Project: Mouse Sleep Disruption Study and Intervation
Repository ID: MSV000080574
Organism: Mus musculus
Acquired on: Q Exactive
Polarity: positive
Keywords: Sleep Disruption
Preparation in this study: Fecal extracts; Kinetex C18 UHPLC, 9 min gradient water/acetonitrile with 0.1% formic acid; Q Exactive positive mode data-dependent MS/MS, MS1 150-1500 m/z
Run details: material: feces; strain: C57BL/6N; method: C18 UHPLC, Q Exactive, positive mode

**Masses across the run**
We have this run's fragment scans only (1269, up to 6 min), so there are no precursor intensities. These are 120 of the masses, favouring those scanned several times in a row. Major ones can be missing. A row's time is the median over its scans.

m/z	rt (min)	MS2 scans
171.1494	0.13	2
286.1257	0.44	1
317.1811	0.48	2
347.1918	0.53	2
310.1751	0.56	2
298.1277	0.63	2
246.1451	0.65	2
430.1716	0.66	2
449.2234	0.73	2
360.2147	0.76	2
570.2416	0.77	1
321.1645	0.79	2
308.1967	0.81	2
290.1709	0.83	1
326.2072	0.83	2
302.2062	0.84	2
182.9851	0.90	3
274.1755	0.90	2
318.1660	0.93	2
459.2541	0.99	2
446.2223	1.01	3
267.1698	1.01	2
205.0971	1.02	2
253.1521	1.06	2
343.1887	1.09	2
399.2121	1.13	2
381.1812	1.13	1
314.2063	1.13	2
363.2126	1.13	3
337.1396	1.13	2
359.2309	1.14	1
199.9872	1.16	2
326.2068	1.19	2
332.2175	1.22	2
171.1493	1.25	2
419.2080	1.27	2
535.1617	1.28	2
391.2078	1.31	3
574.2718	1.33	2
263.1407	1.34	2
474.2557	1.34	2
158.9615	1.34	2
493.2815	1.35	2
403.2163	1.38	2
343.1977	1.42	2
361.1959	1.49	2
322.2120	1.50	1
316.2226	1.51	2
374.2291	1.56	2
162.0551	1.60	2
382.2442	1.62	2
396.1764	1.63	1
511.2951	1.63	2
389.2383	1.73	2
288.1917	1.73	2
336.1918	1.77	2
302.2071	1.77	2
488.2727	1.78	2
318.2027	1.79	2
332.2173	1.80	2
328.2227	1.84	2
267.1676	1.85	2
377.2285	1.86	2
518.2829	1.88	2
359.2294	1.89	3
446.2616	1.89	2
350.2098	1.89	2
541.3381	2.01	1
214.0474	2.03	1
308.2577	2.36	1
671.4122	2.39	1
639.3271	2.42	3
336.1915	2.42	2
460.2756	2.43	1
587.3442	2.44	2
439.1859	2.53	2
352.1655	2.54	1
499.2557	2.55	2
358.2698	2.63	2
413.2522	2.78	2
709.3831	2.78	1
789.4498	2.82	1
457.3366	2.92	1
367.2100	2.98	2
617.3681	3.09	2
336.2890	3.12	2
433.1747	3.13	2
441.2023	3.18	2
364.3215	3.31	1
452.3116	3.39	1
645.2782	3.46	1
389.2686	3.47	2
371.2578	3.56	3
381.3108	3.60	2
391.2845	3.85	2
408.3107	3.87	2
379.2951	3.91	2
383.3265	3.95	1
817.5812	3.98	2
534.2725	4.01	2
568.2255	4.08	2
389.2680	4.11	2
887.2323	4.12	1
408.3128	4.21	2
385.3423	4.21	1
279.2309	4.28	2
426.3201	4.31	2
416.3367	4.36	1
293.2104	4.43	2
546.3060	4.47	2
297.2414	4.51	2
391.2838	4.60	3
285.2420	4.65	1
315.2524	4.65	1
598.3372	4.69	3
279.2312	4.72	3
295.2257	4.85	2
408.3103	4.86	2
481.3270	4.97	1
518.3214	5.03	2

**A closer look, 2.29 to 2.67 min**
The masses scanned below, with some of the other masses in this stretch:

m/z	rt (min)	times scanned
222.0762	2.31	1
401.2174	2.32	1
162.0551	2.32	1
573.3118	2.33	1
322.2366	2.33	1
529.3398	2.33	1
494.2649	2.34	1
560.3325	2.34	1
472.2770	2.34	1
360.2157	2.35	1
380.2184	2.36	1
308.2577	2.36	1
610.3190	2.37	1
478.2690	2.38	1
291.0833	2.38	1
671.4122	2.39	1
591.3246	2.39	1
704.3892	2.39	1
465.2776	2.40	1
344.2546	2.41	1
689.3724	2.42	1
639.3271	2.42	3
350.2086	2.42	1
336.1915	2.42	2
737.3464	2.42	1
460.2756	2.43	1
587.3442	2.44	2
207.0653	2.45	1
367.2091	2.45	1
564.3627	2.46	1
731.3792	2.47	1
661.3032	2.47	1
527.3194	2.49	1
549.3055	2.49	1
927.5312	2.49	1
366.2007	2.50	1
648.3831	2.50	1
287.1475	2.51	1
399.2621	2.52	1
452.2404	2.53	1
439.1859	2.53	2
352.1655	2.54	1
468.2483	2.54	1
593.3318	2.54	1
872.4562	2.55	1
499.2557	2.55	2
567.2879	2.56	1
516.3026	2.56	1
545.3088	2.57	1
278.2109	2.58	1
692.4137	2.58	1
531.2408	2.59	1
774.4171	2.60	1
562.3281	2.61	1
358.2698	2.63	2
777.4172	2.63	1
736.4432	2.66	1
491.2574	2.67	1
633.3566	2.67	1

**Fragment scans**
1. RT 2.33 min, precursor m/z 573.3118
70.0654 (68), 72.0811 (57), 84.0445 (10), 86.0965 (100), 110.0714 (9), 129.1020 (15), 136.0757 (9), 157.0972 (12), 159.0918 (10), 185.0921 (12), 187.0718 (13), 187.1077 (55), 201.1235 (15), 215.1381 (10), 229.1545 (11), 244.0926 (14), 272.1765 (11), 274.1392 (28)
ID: Best ion formula, uncertain: C26H45N4O10+. This ion alone may not settle the call.
Peaks: 70.0654: C4H8N+ | 72.0811: C4H10N+ | 84.0445: C4H6NO+ | 86.0965: C5H12N+ | 110.0714: C5H8N3+ | 129.1020: C6H13N2O+ | 136.0757: C8H10NO+ | 157.0972: C7H13N2O2+ | 159.0918: C10H11N2+ | 185.0921: C8H13N2O3+ | 187.0718: C7H11N2O4+ | 187.1077: C8H15N2O3+ | 201.1235: C9H17N2O3+ | 215.1381: C10H19N2O3+ | 229.1545: C11H21N2O3+ | 244.0926: C9H14N3O5+ | 272.1765: C16H22N3O+ | 274.1392: C11H20N3O5+

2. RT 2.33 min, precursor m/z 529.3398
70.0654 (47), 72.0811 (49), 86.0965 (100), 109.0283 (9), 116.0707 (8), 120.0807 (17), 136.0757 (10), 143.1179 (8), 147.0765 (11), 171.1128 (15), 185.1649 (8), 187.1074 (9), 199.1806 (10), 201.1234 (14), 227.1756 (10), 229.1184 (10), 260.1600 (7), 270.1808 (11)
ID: Low-mass fragments fit 116.0707 C5H10NO2+, 86.0965 C5H12N+, 72.0811 C4H10N+, 70.0654 C4H8N+. Often a marker: 86.0965 (leucine or isoleucine immonium), 70.0654 (proline immonium); isomers are possible.

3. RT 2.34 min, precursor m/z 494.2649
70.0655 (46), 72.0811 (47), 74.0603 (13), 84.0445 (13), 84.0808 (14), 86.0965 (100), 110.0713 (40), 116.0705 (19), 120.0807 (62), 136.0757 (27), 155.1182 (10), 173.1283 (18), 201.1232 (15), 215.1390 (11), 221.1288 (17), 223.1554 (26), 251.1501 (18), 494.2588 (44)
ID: Low-mass fragments fit 116.0705 C5H10NO2+, 86.0965 C5H12N+, 84.0808 C5H10N+, 84.0445 C4H6NO+, 74.0603 C3H8NO+, 72.0811 C4H10N+, 70.0655 C4H8N+. Often a marker: 86.0965 (leucine or isoleucine immonium), 70.0655 (proline immonium); isomers are possible.

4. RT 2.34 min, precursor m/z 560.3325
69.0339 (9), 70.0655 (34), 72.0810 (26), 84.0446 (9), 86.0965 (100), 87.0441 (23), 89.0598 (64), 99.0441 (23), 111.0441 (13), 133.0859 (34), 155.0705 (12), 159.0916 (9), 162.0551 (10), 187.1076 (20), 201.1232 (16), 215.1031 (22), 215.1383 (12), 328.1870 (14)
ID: Low-mass fragments fit 89.0598 C4H9O2+, 87.0441 C4H7O2+, 86.0965 C5H12N+, 84.0446 C4H6NO+, 72.0810 C4H10N+, 70.0655 C4H8N+. Often a marker: 89.0598 (polyethylene glycol unit), 86.0965 (leucine or isoleucine immonium), 70.0655 (proline immonium); isomers are possible. Tentative formulas, best first: C30H46N3O7+, score 0.49.

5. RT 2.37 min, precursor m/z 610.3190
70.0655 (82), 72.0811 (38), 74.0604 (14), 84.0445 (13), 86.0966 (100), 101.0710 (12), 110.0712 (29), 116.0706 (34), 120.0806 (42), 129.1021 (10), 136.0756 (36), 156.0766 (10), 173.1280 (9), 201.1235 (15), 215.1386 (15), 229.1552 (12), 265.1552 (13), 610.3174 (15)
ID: Low-mass fragments fit 116.0706 C5H10NO2+, 101.0710 C4H9N2O+, 86.0966 C5H12N+, 84.0445 C4H6NO+, 74.0604 C3H8NO+, 72.0811 C4H10N+, 70.0655 C4H8N+. Often a marker: 86.0966 (leucine or isoleucine immonium), 70.0655 (proline immonium); isomers are possible.

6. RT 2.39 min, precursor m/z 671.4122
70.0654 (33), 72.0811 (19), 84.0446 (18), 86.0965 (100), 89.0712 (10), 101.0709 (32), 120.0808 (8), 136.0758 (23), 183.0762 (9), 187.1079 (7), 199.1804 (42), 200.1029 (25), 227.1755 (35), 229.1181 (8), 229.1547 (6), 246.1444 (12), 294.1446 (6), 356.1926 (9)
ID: Low-mass fragments fit 101.0709 C4H9N2O+, 89.0712 C3H9N2O+, 86.0965 C5H12N+, 84.0446 C4H6NO+, 72.0811 C4H10N+, 70.0654 C4H8N+. Often a marker: 86.0965 (leucine or isoleucine immonium), 84.0446 (glutamate or glutamine fragment), 70.0654 (proline immonium); isomers are possible.

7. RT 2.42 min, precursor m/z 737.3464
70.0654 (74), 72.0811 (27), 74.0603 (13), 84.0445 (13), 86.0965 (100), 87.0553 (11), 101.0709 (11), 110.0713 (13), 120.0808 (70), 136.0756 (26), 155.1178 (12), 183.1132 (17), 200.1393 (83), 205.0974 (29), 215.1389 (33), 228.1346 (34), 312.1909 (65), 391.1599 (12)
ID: Low-mass fragments fit 101.0709 C4H9N2O+, 87.0553 C3H7N2O+, 86.0965 C5H12N+, 84.0445 C4H6NO+, 74.0603 C3H8NO+, 72.0811 C4H10N+, 70.0654 C4H8N+. Often a marker: 86.0965 (leucine or isoleucine immonium), 70.0654 (proline immonium); isomers are possible.

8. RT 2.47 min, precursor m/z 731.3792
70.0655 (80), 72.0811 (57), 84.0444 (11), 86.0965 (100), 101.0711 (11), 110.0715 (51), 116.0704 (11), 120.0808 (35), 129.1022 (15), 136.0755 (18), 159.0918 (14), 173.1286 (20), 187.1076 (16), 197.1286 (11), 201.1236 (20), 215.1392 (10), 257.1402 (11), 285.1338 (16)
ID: Low-mass fragments fit 116.0704 C5H10NO2+, 101.0711 C4H9N2O+, 86.0965 C5H12N+, 84.0444 C4H6NO+, 72.0811 C4H10N+, 70.0655 C4H8N+. Often a marker: 86.0965 (leucine or isoleucine immonium), 70.0655 (proline immonium); isomers are possible.

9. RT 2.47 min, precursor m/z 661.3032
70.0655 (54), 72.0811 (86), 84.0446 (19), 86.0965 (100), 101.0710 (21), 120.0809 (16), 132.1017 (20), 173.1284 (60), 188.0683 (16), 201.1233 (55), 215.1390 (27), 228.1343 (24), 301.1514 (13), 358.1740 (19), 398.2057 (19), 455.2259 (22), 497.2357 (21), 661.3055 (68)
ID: Likely formula C30H46N4O11 ([M+Na]+, ion C30H46N4NaO11+). A better scan would help confirm this.
Structure candidates for C30H46N4O11 [M+Na]+, most likely first: CC(C)CC(NC(=O)C(NCC(=O)C(O)C(O)C(O)CO)C(C)O)C(=O)NC(Cc1ccccc1)C(=O)N1CCCC1C(=O)O (in silico): 0.08 | CC(C)CC(NC(=O)C1CCCN1C(=O)C(NCC(=O)C(O)C(O)C(O)CO)C(C)O)C(=O)NC(Cc1ccccc1)C(=O)O (in silico): 0.06 | not listed: 0.86
Peaks: 70.0655: C4H8N+ | 72.0811: C4H10N+ | 84.0446: C4H6NO+ | 86.0965: C5H12N+ | 101.0710: C4H9N2O+ | 132.1017: C6H14NO2+ | 173.1284: C8H17N2O2+ | 188.0683: C9H11NNaO2+ | 661.3055: C30H46N4NaO11+ precursor

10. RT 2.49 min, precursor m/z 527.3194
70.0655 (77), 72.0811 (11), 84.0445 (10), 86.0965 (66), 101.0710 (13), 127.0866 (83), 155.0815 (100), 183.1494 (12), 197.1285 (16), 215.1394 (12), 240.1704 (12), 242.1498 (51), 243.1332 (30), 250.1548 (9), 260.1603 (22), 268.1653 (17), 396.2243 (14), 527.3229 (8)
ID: Likely formula C24H42N6O7 ([M+H]+, ion C24H43N6O7+). Likely class: Polypeptides.
Peaks: 70.0655: C4H8N+ | 72.0811: C4H10N+ | 84.0445: C4H6NO+ | 86.0965: C5H12N+ | 101.0710: C4H9N2O+ | 127.0866: C6H11N2O+ | 155.0815: C7H11N2O2+ | 183.1494: C10H19N2O+ | 197.1285: C10H17N2O2+ | 215.1394: C10H19N2O3+ | 240.1704: C12H22N3O2+ | 242.1498: C11H20N3O3+ | 243.1332: C11H19N2O4+ | 250.1548: C13H20N3O2+ | 260.1603: C11H22N3O4+ | 268.1653: C13H22N3O3+ | 396.2243: C18H30N5O5+ | 527.3229: C24H43N6O7+ precursor

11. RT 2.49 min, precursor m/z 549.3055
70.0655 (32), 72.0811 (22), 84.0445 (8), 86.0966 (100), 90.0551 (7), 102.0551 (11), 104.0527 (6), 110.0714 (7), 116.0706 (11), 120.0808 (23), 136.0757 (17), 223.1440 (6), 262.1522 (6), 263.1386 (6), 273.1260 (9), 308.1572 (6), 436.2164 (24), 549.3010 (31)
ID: Appears at about the same time as scan 10, and together they fit one molecule, C24H42N6O7, as [M+H]+ there and [M+Na]+ here. Going by this scan only: Low-mass fragments fit 116.0706 C5H10NO2+, 102.0551 C4H8NO2+, 90.0551 C3H8NO2+, 86.0966 C5H12N+, 84.0445 C4H6NO+, 72.0811 C4H10N+, 70.0655 C4H8N+. Often a marker: 86.0966 (leucine or isoleucine immonium), 70.0655 (proline immonium); isomers are possible.

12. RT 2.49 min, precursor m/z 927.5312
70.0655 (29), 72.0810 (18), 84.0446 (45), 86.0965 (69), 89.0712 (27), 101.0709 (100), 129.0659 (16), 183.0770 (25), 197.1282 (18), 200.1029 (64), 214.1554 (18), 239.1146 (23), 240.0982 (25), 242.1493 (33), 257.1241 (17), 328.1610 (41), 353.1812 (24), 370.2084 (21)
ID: Low-mass fragments fit 101.0709 C4H9N2O+, 89.0712 C3H9N2O+, 86.0965 C5H12N+, 84.0446 C4H6NO+, 72.0810 C4H10N+, 70.0655 C4H8N+. Often a marker: 86.0965 (leucine or isoleucine immonium), 84.0446 (glutamate or glutamine fragment), 70.0655 (proline immonium); isomers are possible.

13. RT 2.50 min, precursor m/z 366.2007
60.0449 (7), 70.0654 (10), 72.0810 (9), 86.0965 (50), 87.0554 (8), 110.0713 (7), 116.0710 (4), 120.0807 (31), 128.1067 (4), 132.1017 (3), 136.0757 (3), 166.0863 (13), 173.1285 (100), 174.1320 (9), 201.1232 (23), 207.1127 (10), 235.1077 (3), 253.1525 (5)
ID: Likely formula C18H27N3O5 ([M+H]+, ion C18H28N3O5+). Likely class: Polypeptides.
Structure candidates for C18H27N3O5 [M+H]+, most likely first: Ser-Ile-Phe, CCC(C)C(NC(=O)C(N)CO)C(=O)NC(Cc1ccccc1)C(=O)O: 0.23 | Ser-Leu-Phe, CC(C)CC(NC(=O)C(N)CO)C(=O)NC(Cc1ccccc1)C(=O)O: 0.13 | not listed: 0.64
Peaks: 60.0449: C2H6NO+ | 70.0654: C4H8N+ | 72.0810: C4H10N+ | 86.0965: C5H12N+ | 87.0554: C3H7N2O+ | 110.0713: C5H8N3+ | 128.1067: C7H14NO+ | 166.0863: C9H12NO2+ | 173.1285: C8H17N2O2+ | 201.1232: C9H17N2O3+ | 207.1127: C11H15N2O2+

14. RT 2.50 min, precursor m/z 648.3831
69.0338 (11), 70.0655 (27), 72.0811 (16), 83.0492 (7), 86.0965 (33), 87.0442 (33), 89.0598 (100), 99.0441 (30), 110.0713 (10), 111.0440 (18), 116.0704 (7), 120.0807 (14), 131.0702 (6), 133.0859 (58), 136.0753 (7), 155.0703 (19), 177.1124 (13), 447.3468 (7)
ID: Best ion formula, uncertain: C28H58NO15+.
Peaks: 69.0338: C4H5O+ | 83.0492: C5H7O+ | 87.0442: C4H7O2+ | 89.0598: C4H9O2+ | 99.0441: C5H7O2+ | 111.0440: C6H7O2+ | 131.0702: C6H11O3+ | 133.0859: C6H13O3+ | 155.0703: C8H11O3+ | 177.1124: C8H17O4+

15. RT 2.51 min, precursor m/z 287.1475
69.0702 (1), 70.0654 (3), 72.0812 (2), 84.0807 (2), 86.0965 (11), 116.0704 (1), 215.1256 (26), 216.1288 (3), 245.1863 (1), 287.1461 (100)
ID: Low-mass fragments fit 116.0704 C5H10NO2+, 86.0965 C5H12N+, 84.0807 C5H10N+, 72.0812 C4H10N+, 70.0654 C4H8N+. Often a marker: 86.0965 (leucine or isoleucine immonium); isomers are possible.

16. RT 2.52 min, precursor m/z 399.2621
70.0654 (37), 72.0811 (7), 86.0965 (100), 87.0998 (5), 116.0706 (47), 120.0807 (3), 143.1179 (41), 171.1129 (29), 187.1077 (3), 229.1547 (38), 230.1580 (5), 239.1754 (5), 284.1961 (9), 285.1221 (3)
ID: [M+H]+ of C19H34N4O5; a weak lead is Ile-Gly-Leu-Pro, CCC(C)C(N)C(=O)NCC(=O)NC(CC(C)C)C(=O)N1CCCC1C(=O)O or something close to it.
Peaks: 70.0654: C4H8N+ | 72.0811: C4H10N+ | 86.0965: C5H12N+ | 116.0706: C5H10NO2+ | 143.1179: C7H15N2O+ | 171.1129: C8H15N2O2+ | 229.1547: C11H21N2O3+ | 239.1754: C13H23N2O2+ | 284.1961: C14H26N3O3+

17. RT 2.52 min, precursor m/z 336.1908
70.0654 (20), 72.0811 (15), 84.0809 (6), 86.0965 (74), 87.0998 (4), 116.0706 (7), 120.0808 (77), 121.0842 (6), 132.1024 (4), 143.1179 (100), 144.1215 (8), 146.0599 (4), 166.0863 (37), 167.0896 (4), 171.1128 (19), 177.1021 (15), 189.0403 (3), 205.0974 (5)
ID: [M+H]+ of C17H25N3O4; a weak lead is Gly-Leu-Phe, CC(C)CC(NC(=O)CN)C(=O)NC(Cc1ccccc1)C(=O)O or something close to it.
Structure candidates for C17H25N3O4 [M+H]+, most likely first: Gly-Leu-Phe, CC(C)CC(NC(=O)CN)C(=O)NC(Cc1ccccc1)C(=O)O: 0.29 | Gly-Phe-Leu, CC(C)CC(NC(=O)C(Cc1ccccc1)NC(=O)CN)C(=O)O: 0.05 | Gly-Phe-Ile, CCC(C)C(NC(=O)C(Cc1ccccc1)NC(=O)CN)C(=O)O: 0.05 | Gly-Ile-Phe, CCC(C)C(NC(=O)CN)C(=O)NC(Cc1ccccc1)C(=O)O: 0.05 | not listed: 0.56
Peaks: 70.0654: C4H8N+ | 72.0811: C4H10N+ | 84.0809: C5H10N+ | 86.0965: C5H12N+ | 116.0706: C5H10NO2+ | 132.1024: C6H14NO2+ | 143.1179: C7H15N2O+ | 146.0599: C9H8NO+ | 166.0863: C9H12NO2+ | 171.1128: C8H15N2O2+ | 177.1021: C10H13N2O+ | 205.0974: C11H13N2O2+

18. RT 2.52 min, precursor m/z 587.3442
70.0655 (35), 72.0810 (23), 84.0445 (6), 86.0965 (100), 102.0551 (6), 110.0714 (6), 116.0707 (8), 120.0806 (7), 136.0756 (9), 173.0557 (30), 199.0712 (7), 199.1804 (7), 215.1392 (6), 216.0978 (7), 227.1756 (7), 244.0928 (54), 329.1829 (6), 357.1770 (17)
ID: Likely formula C26H46N6O9 ([M+H]+, ion C26H47N6O9+). Likely class: Carboxylic acids and derivatives. A better scan would help confirm this.
Peaks: 70.0655: C4H8N+ | 72.0810: C4H10N+ | 84.0445: C4H6NO+ | 86.0965: C5H12N+ | 102.0551: C4H8NO2+ | 110.0714: C5H8N3+ | 116.0707: C5H10NO2+ | 136.0756: C8H10NO+ | 199.1804: C11H23N2O+ | 215.1392: C10H19N2O3+ | 216.0978: C8H14N3O4+ | 227.1756: C12H23N2O2+ | 244.0928: C9H14N3O5+ | 357.1770: C15H25N4O6+

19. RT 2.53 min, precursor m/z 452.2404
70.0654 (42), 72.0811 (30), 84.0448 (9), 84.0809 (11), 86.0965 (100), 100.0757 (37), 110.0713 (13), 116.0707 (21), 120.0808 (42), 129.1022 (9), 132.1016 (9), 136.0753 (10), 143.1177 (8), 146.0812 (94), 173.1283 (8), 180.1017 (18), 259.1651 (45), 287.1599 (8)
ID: Likely formula C22H33N3O7 ([M+H]+, ion C22H34N3O7+). Likely class: Carboxylic acids and derivatives.
Peaks: 70.0654: C4H8N+ | 72.0811: C4H10N+ | 84.0448: C4H6NO+ | 84.0809: C5H10N+ | 86.0965: C5H12N+ | 100.0757: C5H10NO+ | 110.0713: C5H8N3+ | 116.0707: C5H10NO2+ | 129.1022: C6H13N2O+ | 132.1016: C6H14NO2+ | 136.0753: C8H10NO+ | 143.1177: C7H15N2O+ | 146.0812: C6H12NO3+ | 173.1283: C8H17N2O2+ | 180.1017: C10H14NO2+ | 259.1651: C12H23N2O4+ | 287.1599: C13H23N2O5+

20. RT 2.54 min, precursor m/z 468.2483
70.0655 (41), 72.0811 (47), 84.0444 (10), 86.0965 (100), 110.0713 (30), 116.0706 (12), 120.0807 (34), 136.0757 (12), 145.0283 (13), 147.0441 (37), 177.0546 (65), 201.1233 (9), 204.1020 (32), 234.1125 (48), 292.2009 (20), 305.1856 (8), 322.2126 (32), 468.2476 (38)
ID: [M+H]+ of C26H33N3O5; a weak lead is COc1cc(C=CC(=O)N(CCCCN)CCCNC(=O)C=Cc2ccc(O)cc2)ccc1O or something close to it. Likely class: Cinnamic acids and derivatives.
Structure candidates for C26H33N3O5 [M+H]+, most likely first: COc1cc(C=CC(=O)N(CCCCN)CCCNC(=O)C=Cc2ccc(O)cc2)ccc1O: 0.08 | COc1cc(C=CC(=O)NCCCCNCCCNC(=O)C=Cc2ccc(O)cc2)ccc1O: 0.07 | COc1cc(C=CC(=O)NCCCN(CCCCN)C(=O)C=Cc2ccc(O)cc2)ccc1O: 0.06 | COc1cc(C=CC(=O)NCCCNCCCCNC(=O)C=Cc2ccc(O)cc2)ccc1O: 0.06 | not listed: 0.73
Peaks: 70.0655: C4H8N+ | 72.0811: C4H10N+ | 84.0444: C4H6NO+ | 86.0965: C5H12N+ | 110.0713: C5H8N3+ | 116.0706: C5H10NO2+ | 136.0757: C8H10NO+ | 145.0283: C9H5O2+ | 147.0441: C9H7O2+ | 177.0546: C10H9O3+ | 201.1233: C9H17N2O3+ | 204.1020: C12H14NO2+ | 234.1125: C13H16NO3+ | 292.2009: C16H26N3O2+ | 305.1856: C17H25N2O3+ | 322.2126: C17H28N3O3+ | 468.2476: C26H34N3O5+ precursor

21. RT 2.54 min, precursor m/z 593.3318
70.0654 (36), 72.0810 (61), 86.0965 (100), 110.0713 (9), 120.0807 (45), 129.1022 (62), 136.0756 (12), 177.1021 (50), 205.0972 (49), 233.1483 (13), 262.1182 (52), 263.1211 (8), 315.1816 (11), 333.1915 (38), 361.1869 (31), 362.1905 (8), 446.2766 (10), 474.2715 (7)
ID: Best ion formula, uncertain: C33H45N4O6+. This spectrum alone may not be enough to confirm it.
Peaks: 70.0654: C4H8N+ | 72.0810: C4H10N+ | 86.0965: C5H12N+ | 110.0713: C5H8N3+ | 129.1022: C6H13N2O+ | 136.0756: C8H10NO+ | 177.1021: C10H13N2O+ | 205.0972: C11H13N2O2+ | 233.1483: C10H21N2O4+ | 262.1182: C13H16N3O3+ | 333.1915: C17H25N4O3+ | 361.1869: C18H25N4O4+

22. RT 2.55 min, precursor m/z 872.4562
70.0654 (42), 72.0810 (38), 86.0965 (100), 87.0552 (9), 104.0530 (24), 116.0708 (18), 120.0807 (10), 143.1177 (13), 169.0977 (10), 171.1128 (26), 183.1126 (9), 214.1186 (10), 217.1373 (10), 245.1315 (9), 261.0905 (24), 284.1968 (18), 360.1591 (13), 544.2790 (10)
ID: Low-mass fragments fit 116.0708 C5H10NO2+, 87.0552 C3H7N2O+, 86.0965 C5H12N+, 72.0810 C4H10N+, 70.0654 C4H8N+. Often a marker: 86.0965 (leucine or isoleucine immonium), 70.0654 (proline immonium); isomers are possible.

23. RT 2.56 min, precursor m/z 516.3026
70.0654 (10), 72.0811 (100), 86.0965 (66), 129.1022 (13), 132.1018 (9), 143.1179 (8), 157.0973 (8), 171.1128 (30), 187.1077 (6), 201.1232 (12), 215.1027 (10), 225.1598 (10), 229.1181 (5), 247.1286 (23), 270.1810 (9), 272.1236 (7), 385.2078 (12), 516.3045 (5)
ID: Likely formula C23H41N5O8 ([M+H]+, ion C23H42N5O8+).
Peaks: 70.0654: C4H8N+ | 72.0811: C4H10N+ | 86.0965: C5H12N+ | 129.1022: C6H13N2O+ | 132.1018: C6H14NO2+ | 143.1179: C7H15N2O+ | 157.0973: C7H13N2O2+ | 171.1128: C8H15N2O2+ | 187.1077: C8H15N2O3+ | 201.1232: C9H17N2O3+ | 215.1027: C9H15N2O4+ | 225.1598: C12H21N2O2+ | 229.1181: C10H17N2O4+ | 247.1286: C10H19N2O5+ | 270.1810: C13H24N3O3+ | 272.1236: C11H18N3O5+ | 385.2078: C17H29N4O6+ | 516.3045: C23H42N5O8+ precursor

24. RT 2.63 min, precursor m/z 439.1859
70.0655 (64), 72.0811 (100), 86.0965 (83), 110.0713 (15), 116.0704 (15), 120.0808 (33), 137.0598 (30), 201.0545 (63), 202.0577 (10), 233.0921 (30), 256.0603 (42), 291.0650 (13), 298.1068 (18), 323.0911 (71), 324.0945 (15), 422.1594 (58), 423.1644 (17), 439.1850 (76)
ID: Likely formula C24H26N2O6 ([M+H]+, ion C24H27N2O6+). A better scan would help confirm this.
Peaks: 70.0655: C4H8N+ | 72.0811: C4H10N+ | 86.0965: C5H12N+ | 116.0704: C5H10NO2+ | 137.0598: C8H9O2+ | 201.0545: C12H9O3+ | 233.0921: C12H13N2O3+ | 256.0603: C14H10NO4+ | 291.0650: C18H11O4+ | 298.1068: C17H16NO4+ | 323.0911: C19H15O5+ | 422.1594: C24H24NO6+ (NH3 lost) | 439.1850: C24H27N2O6+ precursor

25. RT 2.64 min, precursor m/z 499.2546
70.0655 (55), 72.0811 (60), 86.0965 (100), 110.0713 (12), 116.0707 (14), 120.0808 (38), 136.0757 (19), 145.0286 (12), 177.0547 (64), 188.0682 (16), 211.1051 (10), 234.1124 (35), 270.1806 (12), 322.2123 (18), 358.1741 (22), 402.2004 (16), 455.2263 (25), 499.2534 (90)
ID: Best ion formula, uncertain: C26H35N4O6+. This ion alone may not settle the call.
Peaks: 70.0655: C4H8N+ | 72.0811: C4H10N+ | 86.0965: C5H12N+ | 110.0713: C5H8N3+ | 116.0707: C5H10NO2+ | 136.0757: C8H10NO+ | 145.0286: C9H5O2+ | 177.0547: C10H9O3+ | 234.1124: C13H16NO3+ | 270.1806: C13H24N3O3+ | 322.2123: C17H28N3O3+ | 358.1741: C19H24N3O4+ | 402.2004: C21H28N3O5+ (C5H7NO lost) | 455.2263: C24H31N4O5+ (C2H4O lost) | 499.2534: C26H35N4O6+ precursor

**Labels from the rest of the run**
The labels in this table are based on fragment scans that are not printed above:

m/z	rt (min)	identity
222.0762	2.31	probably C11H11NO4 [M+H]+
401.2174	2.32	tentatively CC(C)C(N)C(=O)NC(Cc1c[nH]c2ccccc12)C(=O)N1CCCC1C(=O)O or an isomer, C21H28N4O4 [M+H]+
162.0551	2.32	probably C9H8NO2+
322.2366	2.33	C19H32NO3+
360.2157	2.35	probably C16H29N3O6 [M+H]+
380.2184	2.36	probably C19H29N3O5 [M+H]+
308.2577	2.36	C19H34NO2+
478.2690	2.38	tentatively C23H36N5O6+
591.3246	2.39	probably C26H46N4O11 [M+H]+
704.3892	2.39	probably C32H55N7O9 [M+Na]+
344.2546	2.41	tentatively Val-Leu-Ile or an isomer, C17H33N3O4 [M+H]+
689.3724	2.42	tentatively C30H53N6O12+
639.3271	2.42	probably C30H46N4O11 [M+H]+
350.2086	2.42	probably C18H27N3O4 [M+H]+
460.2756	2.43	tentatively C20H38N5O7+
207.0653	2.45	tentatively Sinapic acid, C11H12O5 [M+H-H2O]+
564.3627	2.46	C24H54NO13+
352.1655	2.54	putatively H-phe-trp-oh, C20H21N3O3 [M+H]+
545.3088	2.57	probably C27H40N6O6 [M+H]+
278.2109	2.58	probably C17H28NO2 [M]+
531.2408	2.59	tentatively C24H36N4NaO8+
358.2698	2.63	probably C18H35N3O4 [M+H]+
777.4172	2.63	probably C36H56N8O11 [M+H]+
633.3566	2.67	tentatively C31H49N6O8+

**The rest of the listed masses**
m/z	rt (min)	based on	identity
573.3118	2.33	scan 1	tentatively C26H45N4O10+
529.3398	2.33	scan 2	unknown
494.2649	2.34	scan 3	unknown
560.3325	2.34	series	likely a PEG-type polymer or detergent, one of a series with steps of C2H4O
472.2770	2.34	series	likely a PEG-type polymer or detergent, one of a series with steps of C2H4O
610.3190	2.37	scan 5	unknown
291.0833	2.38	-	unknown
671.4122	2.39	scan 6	unknown
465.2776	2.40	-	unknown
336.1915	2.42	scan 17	tentatively Gly-Leu-Phe or an isomer, C17H25N3O4 [M+H]+
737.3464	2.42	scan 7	unknown
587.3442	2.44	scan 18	probably C26H46N6O9 [M+H]+
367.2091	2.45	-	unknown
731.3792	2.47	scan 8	unknown
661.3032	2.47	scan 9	probably C30H46N4O11 [M+Na]+
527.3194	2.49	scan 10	probably C24H42N6O7 [M+H]+
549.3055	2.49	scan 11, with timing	probably [M+Na]+ of the molecule that gives 527.3194 (C24H42N6O7)
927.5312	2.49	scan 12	unknown
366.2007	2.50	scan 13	probably C18H27N3O5 [M+H]+
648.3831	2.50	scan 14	tentatively C28H58NO15+, in a PEG-type series, so probably a contaminant
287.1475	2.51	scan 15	unknown
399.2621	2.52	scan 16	tentatively Ile-Gly-Leu-Pro or an isomer, C19H34N4O5 [M+H]+
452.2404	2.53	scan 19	probably C22H33N3O7 [M+H]+
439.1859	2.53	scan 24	probably C24H26N2O6 [M+H]+
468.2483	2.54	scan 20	tentatively COc1cc(C=CC(=O)N(CCCCN)CCCNC(=O)C=Cc2ccc(O)cc2)ccc1O or an isomer, C26H33N3O5 [M+H]+
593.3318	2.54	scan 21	tentatively C33H45N4O6+
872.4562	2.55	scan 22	unknown
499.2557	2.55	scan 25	tentatively C26H35N4O6+
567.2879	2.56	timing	probably [M+Na]+ of the molecule that gives 545.3088 (C27H40N6O6)
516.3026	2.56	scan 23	probably C23H41N5O8 [M+H]+
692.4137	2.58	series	likely a PEG-type polymer or detergent, one of a series with steps of C2H4O
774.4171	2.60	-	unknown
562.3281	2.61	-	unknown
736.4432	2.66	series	likely a PEG-type polymer or detergent, one of a series with steps of C2H4O
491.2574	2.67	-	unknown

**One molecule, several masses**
- At 2.49 min, 2 masses probably come from one molecule, C24H42N6O7: 527.3194 [M+H]+ and 549.3055 [M+Na]+.
- At 2.57 min, 2 masses probably come from one molecule, C27H40N6O6: 545.3088 [M+H]+ and 567.2879 [M+Na]+.